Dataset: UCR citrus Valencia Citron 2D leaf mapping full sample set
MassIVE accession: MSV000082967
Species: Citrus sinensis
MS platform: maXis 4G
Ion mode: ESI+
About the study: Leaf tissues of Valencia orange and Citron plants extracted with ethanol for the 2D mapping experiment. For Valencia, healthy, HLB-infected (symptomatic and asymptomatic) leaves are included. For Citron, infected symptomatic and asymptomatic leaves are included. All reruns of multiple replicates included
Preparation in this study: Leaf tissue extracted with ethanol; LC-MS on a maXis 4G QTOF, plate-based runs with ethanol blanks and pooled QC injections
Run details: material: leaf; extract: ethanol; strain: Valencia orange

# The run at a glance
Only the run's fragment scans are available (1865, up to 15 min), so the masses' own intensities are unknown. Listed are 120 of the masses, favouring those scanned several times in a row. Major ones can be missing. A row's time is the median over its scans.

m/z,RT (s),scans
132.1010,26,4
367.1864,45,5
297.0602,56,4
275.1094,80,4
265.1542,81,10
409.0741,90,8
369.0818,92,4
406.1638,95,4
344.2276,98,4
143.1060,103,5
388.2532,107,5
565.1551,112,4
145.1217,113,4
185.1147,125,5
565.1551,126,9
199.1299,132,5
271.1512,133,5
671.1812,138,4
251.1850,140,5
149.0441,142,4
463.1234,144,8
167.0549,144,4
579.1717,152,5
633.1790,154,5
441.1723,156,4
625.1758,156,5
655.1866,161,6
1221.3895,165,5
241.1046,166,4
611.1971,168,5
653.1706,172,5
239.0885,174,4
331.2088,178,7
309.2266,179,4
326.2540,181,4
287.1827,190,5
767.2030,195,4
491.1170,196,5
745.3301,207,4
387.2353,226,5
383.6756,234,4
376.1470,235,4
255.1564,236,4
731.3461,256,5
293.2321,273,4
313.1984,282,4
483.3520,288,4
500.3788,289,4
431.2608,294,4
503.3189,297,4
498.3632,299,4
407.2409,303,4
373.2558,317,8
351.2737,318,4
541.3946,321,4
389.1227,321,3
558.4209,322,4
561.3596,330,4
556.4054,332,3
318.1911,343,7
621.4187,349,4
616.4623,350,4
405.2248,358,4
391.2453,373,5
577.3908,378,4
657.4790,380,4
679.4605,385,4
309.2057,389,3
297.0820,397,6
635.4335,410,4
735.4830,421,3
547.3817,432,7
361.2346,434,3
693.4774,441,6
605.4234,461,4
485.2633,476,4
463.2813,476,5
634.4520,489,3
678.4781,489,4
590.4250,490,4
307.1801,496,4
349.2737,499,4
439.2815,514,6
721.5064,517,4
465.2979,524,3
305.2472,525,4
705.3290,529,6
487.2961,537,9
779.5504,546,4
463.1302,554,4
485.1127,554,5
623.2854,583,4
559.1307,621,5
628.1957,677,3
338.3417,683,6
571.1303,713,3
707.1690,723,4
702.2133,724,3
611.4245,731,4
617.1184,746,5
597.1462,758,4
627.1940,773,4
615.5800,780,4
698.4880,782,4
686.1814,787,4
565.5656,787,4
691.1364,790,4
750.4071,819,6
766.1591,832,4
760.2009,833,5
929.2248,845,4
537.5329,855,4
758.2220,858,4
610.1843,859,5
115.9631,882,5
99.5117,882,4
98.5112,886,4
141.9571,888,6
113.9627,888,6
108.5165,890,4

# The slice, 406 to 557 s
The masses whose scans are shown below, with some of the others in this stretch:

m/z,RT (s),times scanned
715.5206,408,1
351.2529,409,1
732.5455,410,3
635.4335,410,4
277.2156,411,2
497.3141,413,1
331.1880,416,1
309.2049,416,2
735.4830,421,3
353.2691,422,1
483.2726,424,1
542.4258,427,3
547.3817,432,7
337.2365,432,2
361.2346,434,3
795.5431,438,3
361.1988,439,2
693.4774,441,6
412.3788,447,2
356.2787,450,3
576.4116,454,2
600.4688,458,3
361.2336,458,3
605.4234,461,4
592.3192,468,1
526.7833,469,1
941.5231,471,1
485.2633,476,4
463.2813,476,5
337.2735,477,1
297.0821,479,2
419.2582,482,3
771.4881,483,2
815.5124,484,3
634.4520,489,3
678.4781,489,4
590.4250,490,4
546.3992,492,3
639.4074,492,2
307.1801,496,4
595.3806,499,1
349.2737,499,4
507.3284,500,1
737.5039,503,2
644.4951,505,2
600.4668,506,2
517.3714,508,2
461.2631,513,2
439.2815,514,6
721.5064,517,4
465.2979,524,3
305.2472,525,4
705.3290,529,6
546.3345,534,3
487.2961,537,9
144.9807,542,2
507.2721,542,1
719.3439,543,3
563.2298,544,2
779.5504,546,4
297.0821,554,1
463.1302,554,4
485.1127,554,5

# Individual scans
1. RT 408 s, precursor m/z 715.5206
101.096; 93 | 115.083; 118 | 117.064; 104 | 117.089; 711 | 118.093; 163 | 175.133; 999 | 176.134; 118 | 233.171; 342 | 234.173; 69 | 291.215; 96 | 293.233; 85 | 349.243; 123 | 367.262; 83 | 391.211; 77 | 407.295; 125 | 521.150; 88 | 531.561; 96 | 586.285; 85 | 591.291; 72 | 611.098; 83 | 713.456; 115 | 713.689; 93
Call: [M+H]+ of C36H74O13, probably PPG (12), CC(O)COC(C)COC(C)COC(C)COC(C)COC(C)COC(C)COC(C)COC(C)COC(C)COC(C)COC(C)CO. (p = 0.83). Class: Organooxygen compounds.
Fragment ions:
  m/z 101.096 C6H13O+
  m/z 117.089 C6H13O2+
  m/z 175.133 C9H19O3+
  m/z 291.215 C15H31O5+
  m/z 293.233 C15H33O5+
  m/z 367.262 C25H35O2+
  m/z 391.211 C22H31O6+
Possible structures for C36H74O13 [M+H]+ (probability):
  PPG (12), CC(O)COC(C)COC(C)COC(C)COC(C)COC(C)COC(C)COC(C)COC(C)COC(C)COC(C)COC(C)CO, p=83%
  none of these, p=17%

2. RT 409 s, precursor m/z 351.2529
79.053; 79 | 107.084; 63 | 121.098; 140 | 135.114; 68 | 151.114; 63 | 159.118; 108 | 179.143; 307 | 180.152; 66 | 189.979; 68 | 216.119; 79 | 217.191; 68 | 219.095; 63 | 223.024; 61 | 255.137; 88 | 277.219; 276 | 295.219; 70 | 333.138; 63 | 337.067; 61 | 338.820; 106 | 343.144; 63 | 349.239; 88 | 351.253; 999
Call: Ion formula probably C21H35O4+.

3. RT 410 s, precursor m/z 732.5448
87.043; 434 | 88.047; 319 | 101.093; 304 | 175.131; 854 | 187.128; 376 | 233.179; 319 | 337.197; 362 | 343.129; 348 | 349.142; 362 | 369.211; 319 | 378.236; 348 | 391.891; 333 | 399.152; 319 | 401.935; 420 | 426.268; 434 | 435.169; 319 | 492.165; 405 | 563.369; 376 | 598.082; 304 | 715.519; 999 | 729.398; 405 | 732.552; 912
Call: Appears at about the same time as scan 1, and together they fit one molecule, C36H74O13, as [M+H]+ there and [M+NH4]+ here. From this scan alone: Precursor loses NH3 to 715.519. By mass alone: 87.043 C4H7O2+. Formula: undetermined. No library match.

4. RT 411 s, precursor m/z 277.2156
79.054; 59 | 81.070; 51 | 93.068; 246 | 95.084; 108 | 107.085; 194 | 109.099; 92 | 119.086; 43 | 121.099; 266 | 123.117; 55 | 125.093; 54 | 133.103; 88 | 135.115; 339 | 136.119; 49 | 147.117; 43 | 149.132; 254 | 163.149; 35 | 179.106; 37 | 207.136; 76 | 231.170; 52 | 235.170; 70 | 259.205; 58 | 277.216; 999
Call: Composition C18H29O2+; not identified further. (p = 1.00). Class: Fatty Acyls.
Fragment ions:
  m/z 79.054 C6H7+ loss of C12H22O2
  m/z 81.070 C6H9+ loss of C12H20O2
  m/z 107.085 C8H11+ loss of C10H18O2
  m/z 119.086 C9H11+ loss of C9H18O2
  m/z 123.117 C9H15+ loss of C9H14O2
  m/z 135.115 C10H15+ loss of C8H14O2
  m/z 147.117 C11H15+ loss of C7H14O2
  m/z 149.132 C11H17+ loss of C7H12O2
  m/z 179.106 C11H15O2+ loss of C7H14
  m/z 207.136 C13H19O2+ loss of C5H10
  m/z 235.170 C15H23O2+ loss of C3H6
  m/z 259.205 C18H27O+ loss of H2O
  m/z 277.216 C18H29O2+ (precursor)

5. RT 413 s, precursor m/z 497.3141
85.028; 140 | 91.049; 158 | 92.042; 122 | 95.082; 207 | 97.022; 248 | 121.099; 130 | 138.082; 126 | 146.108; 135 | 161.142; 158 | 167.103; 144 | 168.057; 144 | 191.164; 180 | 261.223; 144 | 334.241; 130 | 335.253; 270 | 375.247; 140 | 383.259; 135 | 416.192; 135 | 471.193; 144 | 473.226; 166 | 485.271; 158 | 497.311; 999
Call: Ion formula probably C27H45O8+. A better scan would help confirm this. Some main peaks are unassigned, so the spectrum may be mixed.

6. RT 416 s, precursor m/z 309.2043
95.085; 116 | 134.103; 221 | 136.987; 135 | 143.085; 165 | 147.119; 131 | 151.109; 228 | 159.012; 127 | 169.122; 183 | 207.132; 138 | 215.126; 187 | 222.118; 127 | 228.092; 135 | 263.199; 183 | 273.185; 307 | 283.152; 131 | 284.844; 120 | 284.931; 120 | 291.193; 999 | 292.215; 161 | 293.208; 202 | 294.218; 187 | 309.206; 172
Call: Ion formula probably C18H29O4+. A better scan would help confirm this. Some main peaks are unassigned, so the spectrum may be mixed.

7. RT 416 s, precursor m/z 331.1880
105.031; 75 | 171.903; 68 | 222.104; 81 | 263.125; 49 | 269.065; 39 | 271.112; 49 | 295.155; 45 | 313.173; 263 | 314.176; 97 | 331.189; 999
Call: Ion formula probably C18H28NaO4+. Another ion of the same compound would help confirm this.

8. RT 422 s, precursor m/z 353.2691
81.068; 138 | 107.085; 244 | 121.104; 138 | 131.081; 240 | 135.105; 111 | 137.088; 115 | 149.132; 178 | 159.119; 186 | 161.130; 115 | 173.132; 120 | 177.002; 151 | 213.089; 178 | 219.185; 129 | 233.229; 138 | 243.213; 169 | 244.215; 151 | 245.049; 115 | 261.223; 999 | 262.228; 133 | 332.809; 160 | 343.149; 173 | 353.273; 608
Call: By mass alone: 107.085 C8H11+. Tentative formulas, best first: C21H37O4+ 0.25. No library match.

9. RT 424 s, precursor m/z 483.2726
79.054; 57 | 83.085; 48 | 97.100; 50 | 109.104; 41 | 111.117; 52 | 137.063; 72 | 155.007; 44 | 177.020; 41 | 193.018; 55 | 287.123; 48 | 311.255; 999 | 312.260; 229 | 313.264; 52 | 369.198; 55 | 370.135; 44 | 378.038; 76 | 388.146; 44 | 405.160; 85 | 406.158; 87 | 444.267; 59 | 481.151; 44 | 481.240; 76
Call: Ion C22H44O9P+, likely [M+H]+ of C22H43O9P; structure open. (p = 0.91). Class: Glycerophospholipids. A better scan would help confirm this.
Fragment ions:
  m/z 79.054 C6H7+
  m/z 83.085 C6H11+
  m/z 97.100 C7H13+
  m/z 111.117 C8H15+
  m/z 287.123 C10H24O7P+ loss of C12H20O2
  m/z 311.255 C19H35O3+ loss of C3H9O6P

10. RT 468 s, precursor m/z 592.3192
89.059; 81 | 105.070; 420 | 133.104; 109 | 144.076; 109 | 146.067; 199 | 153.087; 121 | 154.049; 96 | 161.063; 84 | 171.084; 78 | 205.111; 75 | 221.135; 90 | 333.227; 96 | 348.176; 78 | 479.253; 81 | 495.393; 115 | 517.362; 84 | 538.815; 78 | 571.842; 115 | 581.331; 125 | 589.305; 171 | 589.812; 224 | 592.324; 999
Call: By mass alone: 105.070 C8H9+, 89.059 C4H9O2+. Commonly read as 89.059 (polyethylene glycol unit), though other structures fit. Formula: undetermined. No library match.

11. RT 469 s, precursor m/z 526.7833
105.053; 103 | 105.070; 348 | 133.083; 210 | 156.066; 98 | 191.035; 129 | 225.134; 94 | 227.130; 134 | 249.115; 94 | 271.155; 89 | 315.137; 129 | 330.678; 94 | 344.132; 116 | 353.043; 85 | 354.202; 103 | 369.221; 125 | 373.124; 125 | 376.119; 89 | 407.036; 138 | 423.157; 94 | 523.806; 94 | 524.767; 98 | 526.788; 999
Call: By mass alone: 105.070 C8H9+, 105.053 C4H9O3+. Formula: undetermined. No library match.

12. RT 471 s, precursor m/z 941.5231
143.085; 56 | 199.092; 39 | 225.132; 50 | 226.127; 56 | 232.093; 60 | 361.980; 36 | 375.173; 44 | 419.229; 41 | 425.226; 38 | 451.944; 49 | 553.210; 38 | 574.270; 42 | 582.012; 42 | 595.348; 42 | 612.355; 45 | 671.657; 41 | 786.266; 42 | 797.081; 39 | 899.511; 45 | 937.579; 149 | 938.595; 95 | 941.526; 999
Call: Precursor loses C2H2O to 899.511. By mass alone: 143.085 C11H11+. Formula: undetermined. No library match.

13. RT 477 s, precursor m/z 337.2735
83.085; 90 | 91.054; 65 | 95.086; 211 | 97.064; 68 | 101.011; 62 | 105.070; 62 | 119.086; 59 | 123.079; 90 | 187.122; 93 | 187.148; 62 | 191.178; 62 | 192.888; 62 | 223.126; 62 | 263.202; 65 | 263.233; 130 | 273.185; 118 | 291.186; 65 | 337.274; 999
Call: Composition C21H37O3+; not identified further. Possibly formed in the source. (p = 0.94).
Fragment ions:
  m/z 83.085 C6H11+
  m/z 91.054 C7H7+
  m/z 95.086 C7H11+
  m/z 97.064 C6H9O+
  m/z 105.070 C8H9+
  m/z 119.086 C9H11+
  m/z 123.079 C8H11O+
  m/z 191.178 C14H23+ loss of C7H14O3
  m/z 263.202 C17H27O2+ loss of C4H10O
  m/z 337.274 C21H37O3+ (precursor)

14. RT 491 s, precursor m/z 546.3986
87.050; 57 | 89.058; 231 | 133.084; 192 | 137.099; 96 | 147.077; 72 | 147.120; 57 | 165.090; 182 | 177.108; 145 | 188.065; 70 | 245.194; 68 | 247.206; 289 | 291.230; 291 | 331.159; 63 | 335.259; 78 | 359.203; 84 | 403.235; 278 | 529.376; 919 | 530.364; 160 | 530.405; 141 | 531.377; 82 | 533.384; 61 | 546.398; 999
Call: Ion C29H56NO8+, likely [M+NH4]+ of C29H52O8; structure open. (p = 0.91).
Fragment ions:
  m/z 165.090 C10H13O2+
  m/z 247.206 C17H27O+
  m/z 291.230 C19H31O2+
  m/z 359.203 C18H31O7+ loss of C11H25NO
  m/z 529.376 C29H53O8+ loss of NH3
  m/z 530.364 C28H52NO8+ loss of CH4
  m/z 546.398 C29H56NO8+ (precursor)
Possible structures for C29H52O8 [M+NH4]+ (probability):
  CCCCCCC(C)(C)c1ccc(OCCOCCOCCOCCOCCOCCOCCO)cc1, p=30%
  CCCCCCCCCc1ccc(OCCOCCOCCOCCOCCOCCOCCO)cc1, p=15%
  CCC(C)CCC(CC)c1ccc(OCCOCCOCCOCCOCCOCCOCCO)cc1, p=5%
  CC(C)CCCCCCc1ccc(OCCOCCOCCOCCOCCOCCOCCO)cc1, p=4%
  none of these, p=46%

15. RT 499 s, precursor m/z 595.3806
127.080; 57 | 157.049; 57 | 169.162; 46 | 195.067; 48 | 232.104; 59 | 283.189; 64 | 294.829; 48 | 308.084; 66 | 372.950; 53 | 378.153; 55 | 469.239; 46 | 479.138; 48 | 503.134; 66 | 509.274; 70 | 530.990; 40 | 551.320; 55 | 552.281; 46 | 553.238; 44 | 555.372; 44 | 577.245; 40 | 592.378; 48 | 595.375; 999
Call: Ion formula probably C31H56NaO9+. Another ion of the same compound would help confirm this.

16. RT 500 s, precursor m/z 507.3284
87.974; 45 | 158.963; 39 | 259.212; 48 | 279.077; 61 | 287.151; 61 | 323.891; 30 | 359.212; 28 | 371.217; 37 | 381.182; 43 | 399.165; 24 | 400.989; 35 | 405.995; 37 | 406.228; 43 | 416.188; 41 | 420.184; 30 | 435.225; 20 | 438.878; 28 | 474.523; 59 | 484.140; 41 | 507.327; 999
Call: Ion formula probably C27H48NaO7+. Another ion of the same compound would help confirm this.

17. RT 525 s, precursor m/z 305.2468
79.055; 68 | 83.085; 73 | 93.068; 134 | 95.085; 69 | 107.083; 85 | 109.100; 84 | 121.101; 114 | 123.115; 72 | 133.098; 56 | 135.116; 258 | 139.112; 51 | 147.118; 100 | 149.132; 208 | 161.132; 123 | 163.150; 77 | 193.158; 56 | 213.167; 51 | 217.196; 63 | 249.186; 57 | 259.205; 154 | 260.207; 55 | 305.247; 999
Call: Composition C20H33O2+; not identified further. (p = 1.00).
Fragment ions:
  m/z 79.055 C6H7+
  m/z 83.085 C6H11+
  m/z 93.068 C7H9+
  m/z 95.085 C7H11+
  m/z 109.100 C8H13+ loss of C12H20O2
  m/z 121.101 C9H13+ loss of C11H20O2
  m/z 123.115 C9H15+ loss of C11H18O2
  m/z 135.116 C10H15+ loss of C10H18O2
  m/z 139.112 C9H15O+ loss of C11H18O
  m/z 147.118 C11H15+ loss of C9H18O2
  m/z 149.132 C11H17+ loss of C9H16O2
  m/z 161.132 C12H17+ loss of C8H16O2
  m/z 193.158 C13H21O+ loss of C7H12O
  m/z 217.196 C16H25+ loss of C4H8O2
  m/z 259.205 C18H27O+ loss of C2H6O
  m/z 305.247 C20H33O2+ (precursor)

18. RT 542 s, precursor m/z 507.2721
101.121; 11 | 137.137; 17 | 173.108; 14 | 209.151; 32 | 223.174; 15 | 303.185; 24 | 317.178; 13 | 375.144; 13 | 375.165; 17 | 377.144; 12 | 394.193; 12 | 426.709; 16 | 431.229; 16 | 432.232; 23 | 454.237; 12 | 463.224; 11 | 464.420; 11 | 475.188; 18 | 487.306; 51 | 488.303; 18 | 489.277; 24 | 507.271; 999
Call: Ion formula probably C29H40NaO6+. Another ion of the same compound would help confirm this.

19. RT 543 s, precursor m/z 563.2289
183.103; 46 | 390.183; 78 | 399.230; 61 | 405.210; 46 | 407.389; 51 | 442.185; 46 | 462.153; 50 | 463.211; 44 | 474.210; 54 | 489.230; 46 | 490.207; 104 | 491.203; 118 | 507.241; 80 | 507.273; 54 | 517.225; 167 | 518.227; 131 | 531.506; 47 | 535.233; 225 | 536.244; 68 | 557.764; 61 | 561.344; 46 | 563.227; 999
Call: Ion formula probably C33H31N4O5+. (p = 0.57).
Fragment ions:
  m/z 463.211 C29H27N4O2+ loss of C4H4O3
  m/z 489.230 C31H29N4O2+ loss of C2H2O3
  m/z 490.207 C31H28N3O3+ loss of C2H3NO2
  m/z 491.203 C30H27N4O3+ loss of C3H4O2
  m/z 507.241 C31H31N4O3+ loss of C2O2
  m/z 517.225 C32H29N4O3+ loss of CH2O2
  m/z 535.233 C32H31N4O4+ loss of CO
  m/z 563.227 C33H31N4O5+ (precursor)

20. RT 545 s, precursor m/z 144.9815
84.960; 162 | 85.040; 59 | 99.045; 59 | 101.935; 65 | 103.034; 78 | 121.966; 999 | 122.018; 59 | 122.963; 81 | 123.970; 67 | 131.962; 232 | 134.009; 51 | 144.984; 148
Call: Likely inorganic or metal-containing ion. (p = 0.80)

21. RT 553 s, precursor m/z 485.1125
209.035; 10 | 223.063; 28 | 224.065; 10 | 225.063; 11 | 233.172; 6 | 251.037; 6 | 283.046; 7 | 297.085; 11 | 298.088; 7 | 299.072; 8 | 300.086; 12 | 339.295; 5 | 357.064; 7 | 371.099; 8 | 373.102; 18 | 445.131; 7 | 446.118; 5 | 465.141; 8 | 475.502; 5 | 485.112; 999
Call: Ion formula probably C23H21F3N2NaO3S+. Another ion of the same compound would help confirm this. (p = 0.77)

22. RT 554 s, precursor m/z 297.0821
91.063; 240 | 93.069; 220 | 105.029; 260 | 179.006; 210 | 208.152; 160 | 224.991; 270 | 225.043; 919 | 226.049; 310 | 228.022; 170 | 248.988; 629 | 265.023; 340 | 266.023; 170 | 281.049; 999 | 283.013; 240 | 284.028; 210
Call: Likely siloxane background ion. A better scan would help confirm this. (p = 0.93)

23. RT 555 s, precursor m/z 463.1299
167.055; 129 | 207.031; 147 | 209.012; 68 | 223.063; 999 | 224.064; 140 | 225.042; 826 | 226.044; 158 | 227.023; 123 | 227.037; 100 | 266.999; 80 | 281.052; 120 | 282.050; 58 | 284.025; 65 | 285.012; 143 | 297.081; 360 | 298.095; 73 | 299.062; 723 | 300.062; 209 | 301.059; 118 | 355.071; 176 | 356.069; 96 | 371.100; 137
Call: Formula: undetermined. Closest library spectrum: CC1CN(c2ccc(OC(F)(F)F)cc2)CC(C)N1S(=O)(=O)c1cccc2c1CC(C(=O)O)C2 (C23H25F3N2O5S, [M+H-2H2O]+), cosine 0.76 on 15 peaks; too weak to name it.

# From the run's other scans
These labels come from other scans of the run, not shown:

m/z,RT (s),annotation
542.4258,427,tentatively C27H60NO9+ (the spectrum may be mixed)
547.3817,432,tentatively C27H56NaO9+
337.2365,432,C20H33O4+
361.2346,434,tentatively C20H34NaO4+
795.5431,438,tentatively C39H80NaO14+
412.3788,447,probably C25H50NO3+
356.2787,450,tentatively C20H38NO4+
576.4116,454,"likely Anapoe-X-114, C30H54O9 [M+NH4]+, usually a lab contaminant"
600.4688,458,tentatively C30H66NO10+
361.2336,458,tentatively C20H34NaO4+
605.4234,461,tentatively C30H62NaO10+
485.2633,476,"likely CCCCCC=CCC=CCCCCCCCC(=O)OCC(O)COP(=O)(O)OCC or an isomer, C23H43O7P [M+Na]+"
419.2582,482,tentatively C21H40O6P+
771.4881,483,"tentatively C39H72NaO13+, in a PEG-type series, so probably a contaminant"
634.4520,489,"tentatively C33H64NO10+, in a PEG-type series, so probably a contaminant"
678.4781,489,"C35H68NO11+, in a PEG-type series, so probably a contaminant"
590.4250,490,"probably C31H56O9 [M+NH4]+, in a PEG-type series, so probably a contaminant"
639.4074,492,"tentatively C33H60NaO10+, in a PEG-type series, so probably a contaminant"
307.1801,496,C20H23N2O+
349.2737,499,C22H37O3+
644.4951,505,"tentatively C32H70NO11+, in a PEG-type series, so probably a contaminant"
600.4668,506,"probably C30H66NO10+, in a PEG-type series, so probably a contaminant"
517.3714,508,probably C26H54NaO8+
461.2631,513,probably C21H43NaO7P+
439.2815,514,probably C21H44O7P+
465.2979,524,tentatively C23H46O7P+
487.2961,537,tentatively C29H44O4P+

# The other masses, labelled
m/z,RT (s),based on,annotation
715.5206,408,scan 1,"likely PPG (12), C36H74O13 [M+H]+, usually a lab contaminant"
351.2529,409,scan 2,tentatively C21H35O4+
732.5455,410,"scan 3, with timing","probably [M+NH4]+ of the molecule that gives 715.5206 (likely PPG (12)), usually a lab contaminant"
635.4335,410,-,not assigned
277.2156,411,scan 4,C18H29O2+
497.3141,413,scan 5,tentatively C27H45O8+ (the spectrum may be mixed)
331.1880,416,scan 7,tentatively C18H28NaO4+
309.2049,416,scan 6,tentatively C18H29O4+ (the spectrum may be mixed)
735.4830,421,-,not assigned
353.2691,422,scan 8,not assigned
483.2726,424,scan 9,probably C22H43O9P [M+H]+
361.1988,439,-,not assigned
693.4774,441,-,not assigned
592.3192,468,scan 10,not assigned
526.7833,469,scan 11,not assigned
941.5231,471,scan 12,not assigned
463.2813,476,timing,probably [M+H]+ of the molecule that gives 485.2633 (likely CCCCCC=CCC=CCCCCCCCC(=O)OCC(O)COP(=O)(O)OCC or an isomer)
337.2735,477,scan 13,C21H37O3+
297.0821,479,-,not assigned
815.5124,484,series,"probably a PEG-type polymer or detergent, in a series with steps of C2H4O"
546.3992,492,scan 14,"probably C29H52O8 [M+NH4]+, in a PEG-type series, so probably a contaminant"
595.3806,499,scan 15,"tentatively C31H56NaO9+, in a PEG-type series, so probably a contaminant"
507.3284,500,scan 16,"tentatively C27H48NaO7+, in a PEG-type series, so probably a contaminant"
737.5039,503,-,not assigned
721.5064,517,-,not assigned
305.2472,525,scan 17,C20H33O2+
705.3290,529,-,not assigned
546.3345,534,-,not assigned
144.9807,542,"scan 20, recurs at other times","probably an inorganic or metal-containing ion (perhaps background, or a peak's tail)"
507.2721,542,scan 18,tentatively C29H40NaO6+
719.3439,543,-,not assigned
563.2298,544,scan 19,tentatively C33H31N4O5+
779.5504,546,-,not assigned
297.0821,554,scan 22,probably a siloxane background ion
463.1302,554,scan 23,not assigned
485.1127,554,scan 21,tentatively C23H21F3N2NaO3S+

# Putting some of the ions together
- At 408 s, 2 masses probably come from one molecule, likely PPG (12) (C36H74O13), usually a lab contaminant: 715.5206 [M+H]+ and 732.5455 [M+NH4]+.
- At 476 s, 2 masses probably come from one molecule, likely CCCCCC=CCC=CCCCCCCCC(=O)OCC(O)COP(=O)(O)OCC or an isomer (C23H43O7P): 485.2633 [M+Na]+ and 463.2813 [M+H]+.